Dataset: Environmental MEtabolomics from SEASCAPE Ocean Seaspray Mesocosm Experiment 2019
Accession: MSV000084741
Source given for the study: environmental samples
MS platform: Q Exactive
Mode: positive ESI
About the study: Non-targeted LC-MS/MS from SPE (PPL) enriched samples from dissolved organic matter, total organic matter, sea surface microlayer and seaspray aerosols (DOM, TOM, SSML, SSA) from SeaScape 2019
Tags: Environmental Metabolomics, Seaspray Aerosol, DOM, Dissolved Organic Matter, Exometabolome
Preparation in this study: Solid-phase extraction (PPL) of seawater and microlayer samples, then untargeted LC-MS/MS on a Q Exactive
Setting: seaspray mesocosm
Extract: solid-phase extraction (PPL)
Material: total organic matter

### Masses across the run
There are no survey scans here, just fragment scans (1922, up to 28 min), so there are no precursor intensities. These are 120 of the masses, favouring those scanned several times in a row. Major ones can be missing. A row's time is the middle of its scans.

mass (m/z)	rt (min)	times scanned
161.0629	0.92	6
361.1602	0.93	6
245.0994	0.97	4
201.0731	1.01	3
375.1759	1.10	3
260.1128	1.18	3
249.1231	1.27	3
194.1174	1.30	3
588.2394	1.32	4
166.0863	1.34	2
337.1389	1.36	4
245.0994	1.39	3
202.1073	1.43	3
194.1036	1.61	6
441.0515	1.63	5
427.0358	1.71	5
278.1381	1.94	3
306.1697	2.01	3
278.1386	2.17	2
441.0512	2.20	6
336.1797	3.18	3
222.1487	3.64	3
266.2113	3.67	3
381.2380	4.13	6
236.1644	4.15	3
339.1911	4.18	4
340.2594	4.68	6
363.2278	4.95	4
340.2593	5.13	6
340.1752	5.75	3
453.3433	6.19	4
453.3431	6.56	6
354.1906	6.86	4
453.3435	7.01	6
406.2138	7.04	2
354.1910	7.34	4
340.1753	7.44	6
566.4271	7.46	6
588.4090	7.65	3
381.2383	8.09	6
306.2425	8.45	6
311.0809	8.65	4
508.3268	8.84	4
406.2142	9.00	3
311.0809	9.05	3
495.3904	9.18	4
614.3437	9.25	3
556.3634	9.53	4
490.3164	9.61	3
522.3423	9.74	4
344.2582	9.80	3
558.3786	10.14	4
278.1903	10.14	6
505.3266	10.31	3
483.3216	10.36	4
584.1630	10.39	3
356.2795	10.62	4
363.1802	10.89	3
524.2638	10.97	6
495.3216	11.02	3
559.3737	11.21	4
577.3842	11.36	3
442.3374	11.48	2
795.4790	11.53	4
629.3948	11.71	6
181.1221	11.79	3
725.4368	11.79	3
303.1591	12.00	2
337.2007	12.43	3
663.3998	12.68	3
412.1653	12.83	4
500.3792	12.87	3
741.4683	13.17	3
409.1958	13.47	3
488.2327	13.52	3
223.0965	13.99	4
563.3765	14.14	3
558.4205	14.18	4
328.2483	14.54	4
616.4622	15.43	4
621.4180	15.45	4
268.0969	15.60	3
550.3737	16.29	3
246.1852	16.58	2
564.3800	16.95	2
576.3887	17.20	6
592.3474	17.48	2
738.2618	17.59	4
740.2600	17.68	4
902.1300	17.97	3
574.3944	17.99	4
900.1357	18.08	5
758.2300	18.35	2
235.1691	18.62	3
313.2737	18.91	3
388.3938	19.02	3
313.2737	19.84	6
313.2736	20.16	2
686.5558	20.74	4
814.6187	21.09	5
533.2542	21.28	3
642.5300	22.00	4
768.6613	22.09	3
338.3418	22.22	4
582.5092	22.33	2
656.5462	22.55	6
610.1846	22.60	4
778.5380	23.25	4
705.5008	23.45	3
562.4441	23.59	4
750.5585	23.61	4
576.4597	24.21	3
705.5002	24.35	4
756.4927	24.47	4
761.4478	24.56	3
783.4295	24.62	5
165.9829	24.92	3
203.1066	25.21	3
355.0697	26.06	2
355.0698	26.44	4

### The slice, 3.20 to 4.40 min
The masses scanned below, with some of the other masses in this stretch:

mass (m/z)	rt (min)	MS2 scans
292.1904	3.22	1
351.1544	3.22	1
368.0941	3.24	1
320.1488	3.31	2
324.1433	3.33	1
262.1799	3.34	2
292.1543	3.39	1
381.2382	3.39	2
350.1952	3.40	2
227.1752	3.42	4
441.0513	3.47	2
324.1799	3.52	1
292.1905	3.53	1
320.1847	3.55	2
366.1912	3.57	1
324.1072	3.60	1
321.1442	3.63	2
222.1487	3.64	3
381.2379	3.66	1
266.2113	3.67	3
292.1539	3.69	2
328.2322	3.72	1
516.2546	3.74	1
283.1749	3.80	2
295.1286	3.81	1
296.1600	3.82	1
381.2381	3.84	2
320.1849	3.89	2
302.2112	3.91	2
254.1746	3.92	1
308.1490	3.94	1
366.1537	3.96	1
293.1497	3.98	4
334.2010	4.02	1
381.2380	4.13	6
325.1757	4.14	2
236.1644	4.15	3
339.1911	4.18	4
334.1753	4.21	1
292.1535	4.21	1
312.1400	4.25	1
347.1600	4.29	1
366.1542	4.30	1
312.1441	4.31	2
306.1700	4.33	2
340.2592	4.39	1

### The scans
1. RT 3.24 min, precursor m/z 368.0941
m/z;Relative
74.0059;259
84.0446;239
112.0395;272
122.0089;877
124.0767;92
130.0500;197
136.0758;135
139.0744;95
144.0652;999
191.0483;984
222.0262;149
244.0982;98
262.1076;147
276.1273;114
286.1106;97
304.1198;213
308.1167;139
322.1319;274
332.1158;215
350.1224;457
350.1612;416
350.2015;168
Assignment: Likely formula C12H21N3O6S2 ([M+H]+, ion C12H22N3O6S2+).
Peak formulas, by exact mass: 308.1167 = C12H22NO6S+ (N2S lost); 276.1273 = C12H22NO4S+ (N2O2S lost); 222.0262 = C7H12NO3S2+ (C5H10N2O3 lost); 191.0483 = C6H11N2O3S+ (C6H11NO3S lost); 144.0652 = C6H10NO3+; 139.0744 = C8H11O2+; 136.0758 = C8H10NO+; 130.0500 = C5H8NO3+; 112.0395 = C5H6NO2+; 84.0446 = C4H6NO+; 74.0059 = C2H4NS+

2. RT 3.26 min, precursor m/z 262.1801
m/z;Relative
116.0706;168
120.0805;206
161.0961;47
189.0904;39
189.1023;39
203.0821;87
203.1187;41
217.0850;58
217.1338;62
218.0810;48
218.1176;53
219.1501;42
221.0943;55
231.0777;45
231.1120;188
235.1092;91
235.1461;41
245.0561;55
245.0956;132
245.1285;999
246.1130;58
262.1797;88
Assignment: Low-mass fragments fit 120.0805 C8H10N+, 116.0706 C5H10NO2+. Possible markers: 120.0805 (phenylalanine immonium). No formula scored well. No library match.

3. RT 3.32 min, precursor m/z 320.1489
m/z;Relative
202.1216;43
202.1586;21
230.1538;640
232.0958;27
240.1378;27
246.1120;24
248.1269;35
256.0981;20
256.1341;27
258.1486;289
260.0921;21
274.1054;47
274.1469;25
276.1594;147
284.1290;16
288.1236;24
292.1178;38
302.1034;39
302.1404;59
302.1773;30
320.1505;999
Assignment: Composition C17H22NO5+; not identified further.
Peak formulas, by exact mass: 320.1505 = C17H22NO5+ precursor; 292.1178 = C15H18NO5+ (C2H4 lost); 276.1594 = C16H22NO3+ (CO2 lost); 258.1486 = C16H20NO2+ (CH2O3 lost); 240.1378 = C16H18NO+ (CH4O4 lost); 232.0958 = C13H14NO3+ (C4H8O2 lost); 230.1538 = C15H20NO+ (C2H2O4 lost); 202.1216 = C13H16NO+ (C4H6O4 lost)

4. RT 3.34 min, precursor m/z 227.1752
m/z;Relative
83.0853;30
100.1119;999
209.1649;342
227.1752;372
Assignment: Composition C12H23N2O2+; not identified further.
Peak formulas, by exact mass: 227.1752 = C12H23N2O2+ precursor; 209.1649 = C12H21N2O+ (H2O lost); 100.1119 = C6H14N+ (C6H9NO2 lost)

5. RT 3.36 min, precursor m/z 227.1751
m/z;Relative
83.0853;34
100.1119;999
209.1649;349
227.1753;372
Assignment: Composition C12H23N2O2+; not identified further.
Peak formulas, by exact mass: 227.1753 = C12H23N2O2+ precursor; 209.1649 = C12H21N2O+ (H2O lost); 100.1119 = C6H14N+ (C6H9NO2 lost)

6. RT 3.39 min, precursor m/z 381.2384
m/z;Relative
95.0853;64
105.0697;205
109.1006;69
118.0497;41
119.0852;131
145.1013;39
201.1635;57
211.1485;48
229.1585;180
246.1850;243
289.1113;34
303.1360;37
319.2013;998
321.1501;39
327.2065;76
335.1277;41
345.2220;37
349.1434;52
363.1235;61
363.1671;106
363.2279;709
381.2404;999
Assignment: Best ion formula, uncertain: C20H33N2O5+.
Peak formulas, by exact mass: 381.2404 = C20H33N2O5+ precursor; 363.2279 = C20H31N2O4+ (H2O lost); 327.2065 = C20H27N2O2+ (3 H2O lost); 319.2013 = C18H27N2O3+ (C2H6O2 lost); 246.1850 = C16H24NO+ (C4H9NO4 lost); 229.1585 = C16H21O+ (C4H12N2O4 lost); 201.1635 = C15H21+ (C5H12N2O5 lost); 119.0852 = C9H11+; 118.0497 = C4H8NO3+; 109.1006 = C8H13+; 105.0697 = C8H9+; 95.0853 = C7H11+

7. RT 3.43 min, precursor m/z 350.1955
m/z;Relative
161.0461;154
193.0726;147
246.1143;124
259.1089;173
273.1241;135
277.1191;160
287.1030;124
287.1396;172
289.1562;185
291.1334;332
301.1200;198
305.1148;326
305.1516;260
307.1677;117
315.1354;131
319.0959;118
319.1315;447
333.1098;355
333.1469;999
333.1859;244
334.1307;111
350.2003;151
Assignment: No formula scored well. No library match.

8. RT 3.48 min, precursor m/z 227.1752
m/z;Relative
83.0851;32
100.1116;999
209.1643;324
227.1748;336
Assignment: Composition C12H23N2O2+; not identified further.
Peak formulas, by exact mass: 227.1748 = C12H23N2O2+ precursor; 209.1643 = C12H21N2O+ (H2O lost); 100.1116 = C6H14N+ (C6H9NO2 lost)

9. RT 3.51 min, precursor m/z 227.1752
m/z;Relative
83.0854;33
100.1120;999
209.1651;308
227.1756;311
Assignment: Composition C12H23N2O2+; not identified further.
Peak formulas, by exact mass: 227.1756 = C12H23N2O2+ precursor; 209.1651 = C12H21N2O+ (H2O lost); 100.1120 = C6H14N+ (C6H9NO2 lost)

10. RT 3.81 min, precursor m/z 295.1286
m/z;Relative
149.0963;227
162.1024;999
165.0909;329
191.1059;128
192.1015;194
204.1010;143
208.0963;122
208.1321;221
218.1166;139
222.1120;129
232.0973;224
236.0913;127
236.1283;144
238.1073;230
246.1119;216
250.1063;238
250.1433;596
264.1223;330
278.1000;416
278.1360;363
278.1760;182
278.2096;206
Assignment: Best ion formula, uncertain: C14H19N2O5+. A better scan would help confirm this.

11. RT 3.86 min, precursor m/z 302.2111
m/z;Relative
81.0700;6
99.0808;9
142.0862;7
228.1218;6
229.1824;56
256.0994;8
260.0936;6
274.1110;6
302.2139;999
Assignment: Tentative formulas, best first: C19H28NO2+, score 0.63. If right, neutral C19H27NO2, [M+H]+. Assuming C19H28NO2+: fragment formulas: 142.0862 C7H12NO2+, 99.0808 C6H11O+, 81.0700 C6H9+. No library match.

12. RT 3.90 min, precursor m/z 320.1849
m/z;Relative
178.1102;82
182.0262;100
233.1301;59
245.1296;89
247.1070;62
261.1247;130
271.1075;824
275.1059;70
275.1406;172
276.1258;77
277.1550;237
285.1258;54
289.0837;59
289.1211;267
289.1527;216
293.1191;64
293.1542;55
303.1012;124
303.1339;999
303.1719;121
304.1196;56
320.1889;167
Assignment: Likely metal adduct ion.

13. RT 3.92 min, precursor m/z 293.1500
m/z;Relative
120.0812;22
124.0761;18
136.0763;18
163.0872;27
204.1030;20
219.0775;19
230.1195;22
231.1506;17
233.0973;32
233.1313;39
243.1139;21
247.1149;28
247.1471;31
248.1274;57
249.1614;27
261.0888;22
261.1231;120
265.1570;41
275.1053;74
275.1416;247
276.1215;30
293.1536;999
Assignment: Neutral losses: CH4O to 261.1231, CH3NO to 248.1274. Low-mass fragments fit 124.0761 C7H10NO+, 120.0812 C8H10N+. No formula scored well. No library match.

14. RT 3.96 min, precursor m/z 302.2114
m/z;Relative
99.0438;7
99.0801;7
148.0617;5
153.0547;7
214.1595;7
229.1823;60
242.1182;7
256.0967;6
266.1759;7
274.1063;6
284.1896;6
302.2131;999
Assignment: Best ion formula, uncertain: C19H28NO2+.
Peak formulas, by exact mass: 302.2131 = C19H28NO2+ precursor; 229.1823 = C16H23N+•; 214.1595 = C15H20N+ (C4H8O2 lost); 99.0801 = C6H11O+; 99.0438 = C5H7O2+

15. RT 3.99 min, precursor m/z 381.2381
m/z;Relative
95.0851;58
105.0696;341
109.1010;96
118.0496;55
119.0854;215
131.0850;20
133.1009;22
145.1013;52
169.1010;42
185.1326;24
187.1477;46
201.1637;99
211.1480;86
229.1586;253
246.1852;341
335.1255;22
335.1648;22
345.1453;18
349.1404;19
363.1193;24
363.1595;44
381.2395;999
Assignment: Tentative formulas, best first: C20H33N2O5+, score 0.60. If right, neutral C20H32N2O5, [M+H]+. Assuming C20H33N2O5+: assigned product ions: 246.1852 C16H24NO+, 229.1586 C16H21O+, 201.1637 C15H21+, 187.1477 C14H19+, 185.1326 C14H17+, 169.1010 C13H13+, 145.1013 C11H13+, 133.1009 C10H13+, 131.0850 C10H11+, 119.0854 C9H11+, 118.0496 C4H8NO3+, 109.1010 C8H13+, 105.0696 C8H9+, 95.0851 C7H11+. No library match.

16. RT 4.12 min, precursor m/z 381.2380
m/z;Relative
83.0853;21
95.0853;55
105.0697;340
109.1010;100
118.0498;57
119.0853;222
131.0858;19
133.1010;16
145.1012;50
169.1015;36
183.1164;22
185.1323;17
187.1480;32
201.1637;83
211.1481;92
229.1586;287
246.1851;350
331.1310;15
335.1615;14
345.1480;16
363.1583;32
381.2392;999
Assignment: Tentative formulas, best first: C20H33N2O5+, score 0.66. If right, neutral C20H32N2O5, [M+H]+. Assuming C20H33N2O5+: assigned ions: 246.1851 C16H24NO+, 229.1586 C16H21O+, 201.1637 C15H21+, 187.1480 C14H19+, 185.1323 C14H17+, 183.1164 C14H15+, 169.1015 C13H13+, 145.1012 C11H13+, 133.1010 C10H13+, 131.0858 C10H11+, 119.0853 C9H11+, 118.0498 C4H8NO3+, 109.1010 C8H13+, 105.0697 C8H9+, 95.0853 C7H11+, 83.0853 C6H11+. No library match.

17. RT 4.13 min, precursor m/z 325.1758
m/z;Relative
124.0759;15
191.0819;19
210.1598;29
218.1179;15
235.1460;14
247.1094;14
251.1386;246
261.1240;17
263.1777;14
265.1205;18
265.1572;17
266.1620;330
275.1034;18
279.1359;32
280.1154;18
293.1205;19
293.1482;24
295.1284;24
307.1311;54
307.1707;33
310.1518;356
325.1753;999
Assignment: Likely formula C16H24N2O5 ([M+H]+, ion C16H25N2O5+).
Peak formulas, by exact mass: 325.1753 = C16H25N2O5+ precursor; 310.1518 = C15H22N2O5+•; 295.1284 = C14H19N2O5+ (C2H6 lost); 266.1620 = C14H22N2O3+•; 261.1240 = C14H17N2O3+; 251.1386 = C13H19N2O3+ (C3H6O2 lost); 218.1179 = C13H16NO2+ (C3H9NO3 lost); 191.0819 = C10H11N2O2+ (C6H14O3 lost); 124.0759 = C7H10NO+
Chance of each structure for C16H24N2O5 [M+H]+: COC1=C(NC2=CCCCC2)CC(O)(CO)CC1=NCC(=O)O (in silico): 0.15; something else: 0.85

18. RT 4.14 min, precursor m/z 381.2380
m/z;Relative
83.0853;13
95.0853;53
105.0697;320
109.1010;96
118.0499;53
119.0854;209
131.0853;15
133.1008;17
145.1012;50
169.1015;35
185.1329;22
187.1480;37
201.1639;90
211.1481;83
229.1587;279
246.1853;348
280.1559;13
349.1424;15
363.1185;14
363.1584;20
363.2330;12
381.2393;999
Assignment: Tentative formulas, best first: C20H33N2O5+, score 0.68. If right, neutral C20H32N2O5, [M+H]+. Assuming C20H33N2O5+: assigned product ions: 246.1853 C16H24NO+, 229.1587 C16H21O+, 201.1639 C15H21+, 187.1480 C14H19+, 185.1329 C14H17+, 169.1015 C13H13+, 145.1012 C11H13+, 133.1008 C10H13+, 131.0853 C10H11+, 119.0854 C9H11+, 118.0499 C4H8NO3+, 109.1010 C8H13+, 105.0697 C8H9+, 95.0853 C7H11+. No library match.

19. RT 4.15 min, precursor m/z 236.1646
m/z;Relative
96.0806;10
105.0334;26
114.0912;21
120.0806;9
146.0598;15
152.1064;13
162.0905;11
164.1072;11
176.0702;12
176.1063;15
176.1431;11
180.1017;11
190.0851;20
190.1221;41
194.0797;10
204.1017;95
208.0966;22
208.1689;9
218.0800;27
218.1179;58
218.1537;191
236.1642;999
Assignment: Likely formula C14H21NO2 ([M+H]+, ion C14H22NO2+).
Peak formulas, by exact mass: 236.1642 = C14H22NO2+ precursor; 218.1537 = C14H20NO+ (H2O lost); 208.1689 = C13H22NO+ (CO lost); 190.1221 = C12H16NO+ (C2H6O lost); 180.1017 = C10H14NO2+ (C4H8 lost); 176.1431 = C12H18N+ (C2H4O2 lost); 176.1063 = C11H14NO+ (C3H8O lost); 164.1072 = C10H14NO+ (C4H8O lost); 162.0905 = C10H12NO+ (C4H10O lost); 152.1064 = C9H14NO+ (C5H8O lost); 120.0806 = C8H10N+ (C6H12O2 lost); 114.0912 = C6H12NO+ (C8H10O lost); 105.0334 = C7H5O+ (C7H17NO lost); 96.0806 = C6H10N+ (C8H12O2 lost)

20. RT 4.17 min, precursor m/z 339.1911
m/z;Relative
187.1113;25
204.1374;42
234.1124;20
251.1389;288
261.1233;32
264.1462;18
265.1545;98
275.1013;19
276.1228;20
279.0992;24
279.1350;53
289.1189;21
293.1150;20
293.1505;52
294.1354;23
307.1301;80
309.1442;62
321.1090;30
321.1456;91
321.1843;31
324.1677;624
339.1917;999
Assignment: Best ion formula, uncertain: C17H27N2O5+.
Peak formulas, by exact mass: 339.1917 = C17H27N2O5+ precursor; 324.1677 = C16H24N2O5+•; 309.1442 = C15H21N2O5+ (C2H6 lost); 293.1505 = C15H21N2O4+ (C2H6O lost); 265.1545 = C14H21N2O3+ (C3H6O2 lost); 261.1233 = C14H17N2O3+; 251.1389 = C13H19N2O3+ (C4H8O2 lost); 204.1374 = C13H18NO+ (C4H9NO4 lost); 187.1113 = C13H15O+ (C4H12N2O4 lost)

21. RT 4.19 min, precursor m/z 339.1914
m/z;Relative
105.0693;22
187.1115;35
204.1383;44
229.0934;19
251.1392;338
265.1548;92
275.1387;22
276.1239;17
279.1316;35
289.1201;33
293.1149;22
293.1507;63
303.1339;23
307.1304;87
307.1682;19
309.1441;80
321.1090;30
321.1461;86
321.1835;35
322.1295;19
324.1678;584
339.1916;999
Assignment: Best ion formula, uncertain: C17H27N2O5+.
Peak formulas, by exact mass: 339.1916 = C17H27N2O5+ precursor; 324.1678 = C16H24N2O5+•; 309.1441 = C15H21N2O5+ (C2H6 lost); 265.1548 = C14H21N2O3+ (C3H6O2 lost); 251.1392 = C13H19N2O3+ (C4H8O2 lost); 204.1383 = C13H18NO+ (C4H9NO4 lost); 187.1115 = C13H15O+ (C4H12N2O4 lost)

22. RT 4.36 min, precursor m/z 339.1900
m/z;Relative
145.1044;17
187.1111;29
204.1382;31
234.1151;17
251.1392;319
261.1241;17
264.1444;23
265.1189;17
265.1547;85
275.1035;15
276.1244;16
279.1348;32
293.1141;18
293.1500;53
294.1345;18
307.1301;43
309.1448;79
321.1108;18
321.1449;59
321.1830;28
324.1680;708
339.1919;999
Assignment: Best ion formula, uncertain: C17H27N2O5+.
Peak formulas, by exact mass: 339.1919 = C17H27N2O5+ precursor; 324.1680 = C16H24N2O5+•; 309.1448 = C15H21N2O5+ (C2H6 lost); 293.1500 = C15H21N2O4+ (C2H6O lost); 279.1348 = C14H19N2O4+ (C3H8O lost); 265.1547 = C14H21N2O3+ (C3H6O2 lost); 251.1392 = C13H19N2O3+ (C4H8O2 lost); 204.1382 = C13H18NO+ (C4H9NO4 lost); 187.1111 = C13H15O+ (C4H12N2O4 lost)

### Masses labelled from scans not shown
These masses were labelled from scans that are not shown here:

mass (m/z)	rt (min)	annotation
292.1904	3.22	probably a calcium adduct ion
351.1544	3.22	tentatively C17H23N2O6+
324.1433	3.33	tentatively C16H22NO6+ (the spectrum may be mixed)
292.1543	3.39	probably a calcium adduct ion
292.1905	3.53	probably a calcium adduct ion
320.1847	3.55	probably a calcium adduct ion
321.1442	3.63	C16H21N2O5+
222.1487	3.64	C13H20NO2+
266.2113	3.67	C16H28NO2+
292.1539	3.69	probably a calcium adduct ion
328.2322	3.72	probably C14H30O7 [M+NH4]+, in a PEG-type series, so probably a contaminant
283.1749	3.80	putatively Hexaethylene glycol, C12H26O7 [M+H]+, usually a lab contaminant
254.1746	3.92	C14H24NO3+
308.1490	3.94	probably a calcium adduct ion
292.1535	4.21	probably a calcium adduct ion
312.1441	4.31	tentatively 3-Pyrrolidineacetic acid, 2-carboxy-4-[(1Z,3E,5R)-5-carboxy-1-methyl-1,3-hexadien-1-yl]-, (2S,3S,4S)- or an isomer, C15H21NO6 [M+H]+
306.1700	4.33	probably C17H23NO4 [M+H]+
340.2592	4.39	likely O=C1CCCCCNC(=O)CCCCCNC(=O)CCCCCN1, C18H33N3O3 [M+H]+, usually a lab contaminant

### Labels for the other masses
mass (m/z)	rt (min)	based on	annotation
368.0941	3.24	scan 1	probably C12H21N3O6S2 [M+H]+
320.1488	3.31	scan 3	C17H22NO5+
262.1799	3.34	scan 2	unassigned
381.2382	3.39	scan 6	tentatively C20H33N2O5+
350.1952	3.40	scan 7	unassigned
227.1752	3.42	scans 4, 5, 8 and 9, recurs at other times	C12H23N2O2+ (perhaps background, or a peak's tail)
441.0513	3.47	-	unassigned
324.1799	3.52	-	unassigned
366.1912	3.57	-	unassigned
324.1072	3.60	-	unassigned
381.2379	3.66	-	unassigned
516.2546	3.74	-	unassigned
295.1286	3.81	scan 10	tentatively C14H19N2O5+
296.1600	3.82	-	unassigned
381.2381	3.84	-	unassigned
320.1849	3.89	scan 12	probably a metal adduct ion
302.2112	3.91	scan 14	tentatively C19H28NO2+
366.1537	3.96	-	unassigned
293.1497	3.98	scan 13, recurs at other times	unassigned (perhaps background, or a peak's tail)
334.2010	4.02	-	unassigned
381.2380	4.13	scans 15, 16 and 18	unassigned
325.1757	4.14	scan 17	probably C16H24N2O5 [M+H]+
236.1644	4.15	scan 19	probably C14H21NO2 [M+H]+
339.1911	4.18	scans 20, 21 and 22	tentatively C17H27N2O5+
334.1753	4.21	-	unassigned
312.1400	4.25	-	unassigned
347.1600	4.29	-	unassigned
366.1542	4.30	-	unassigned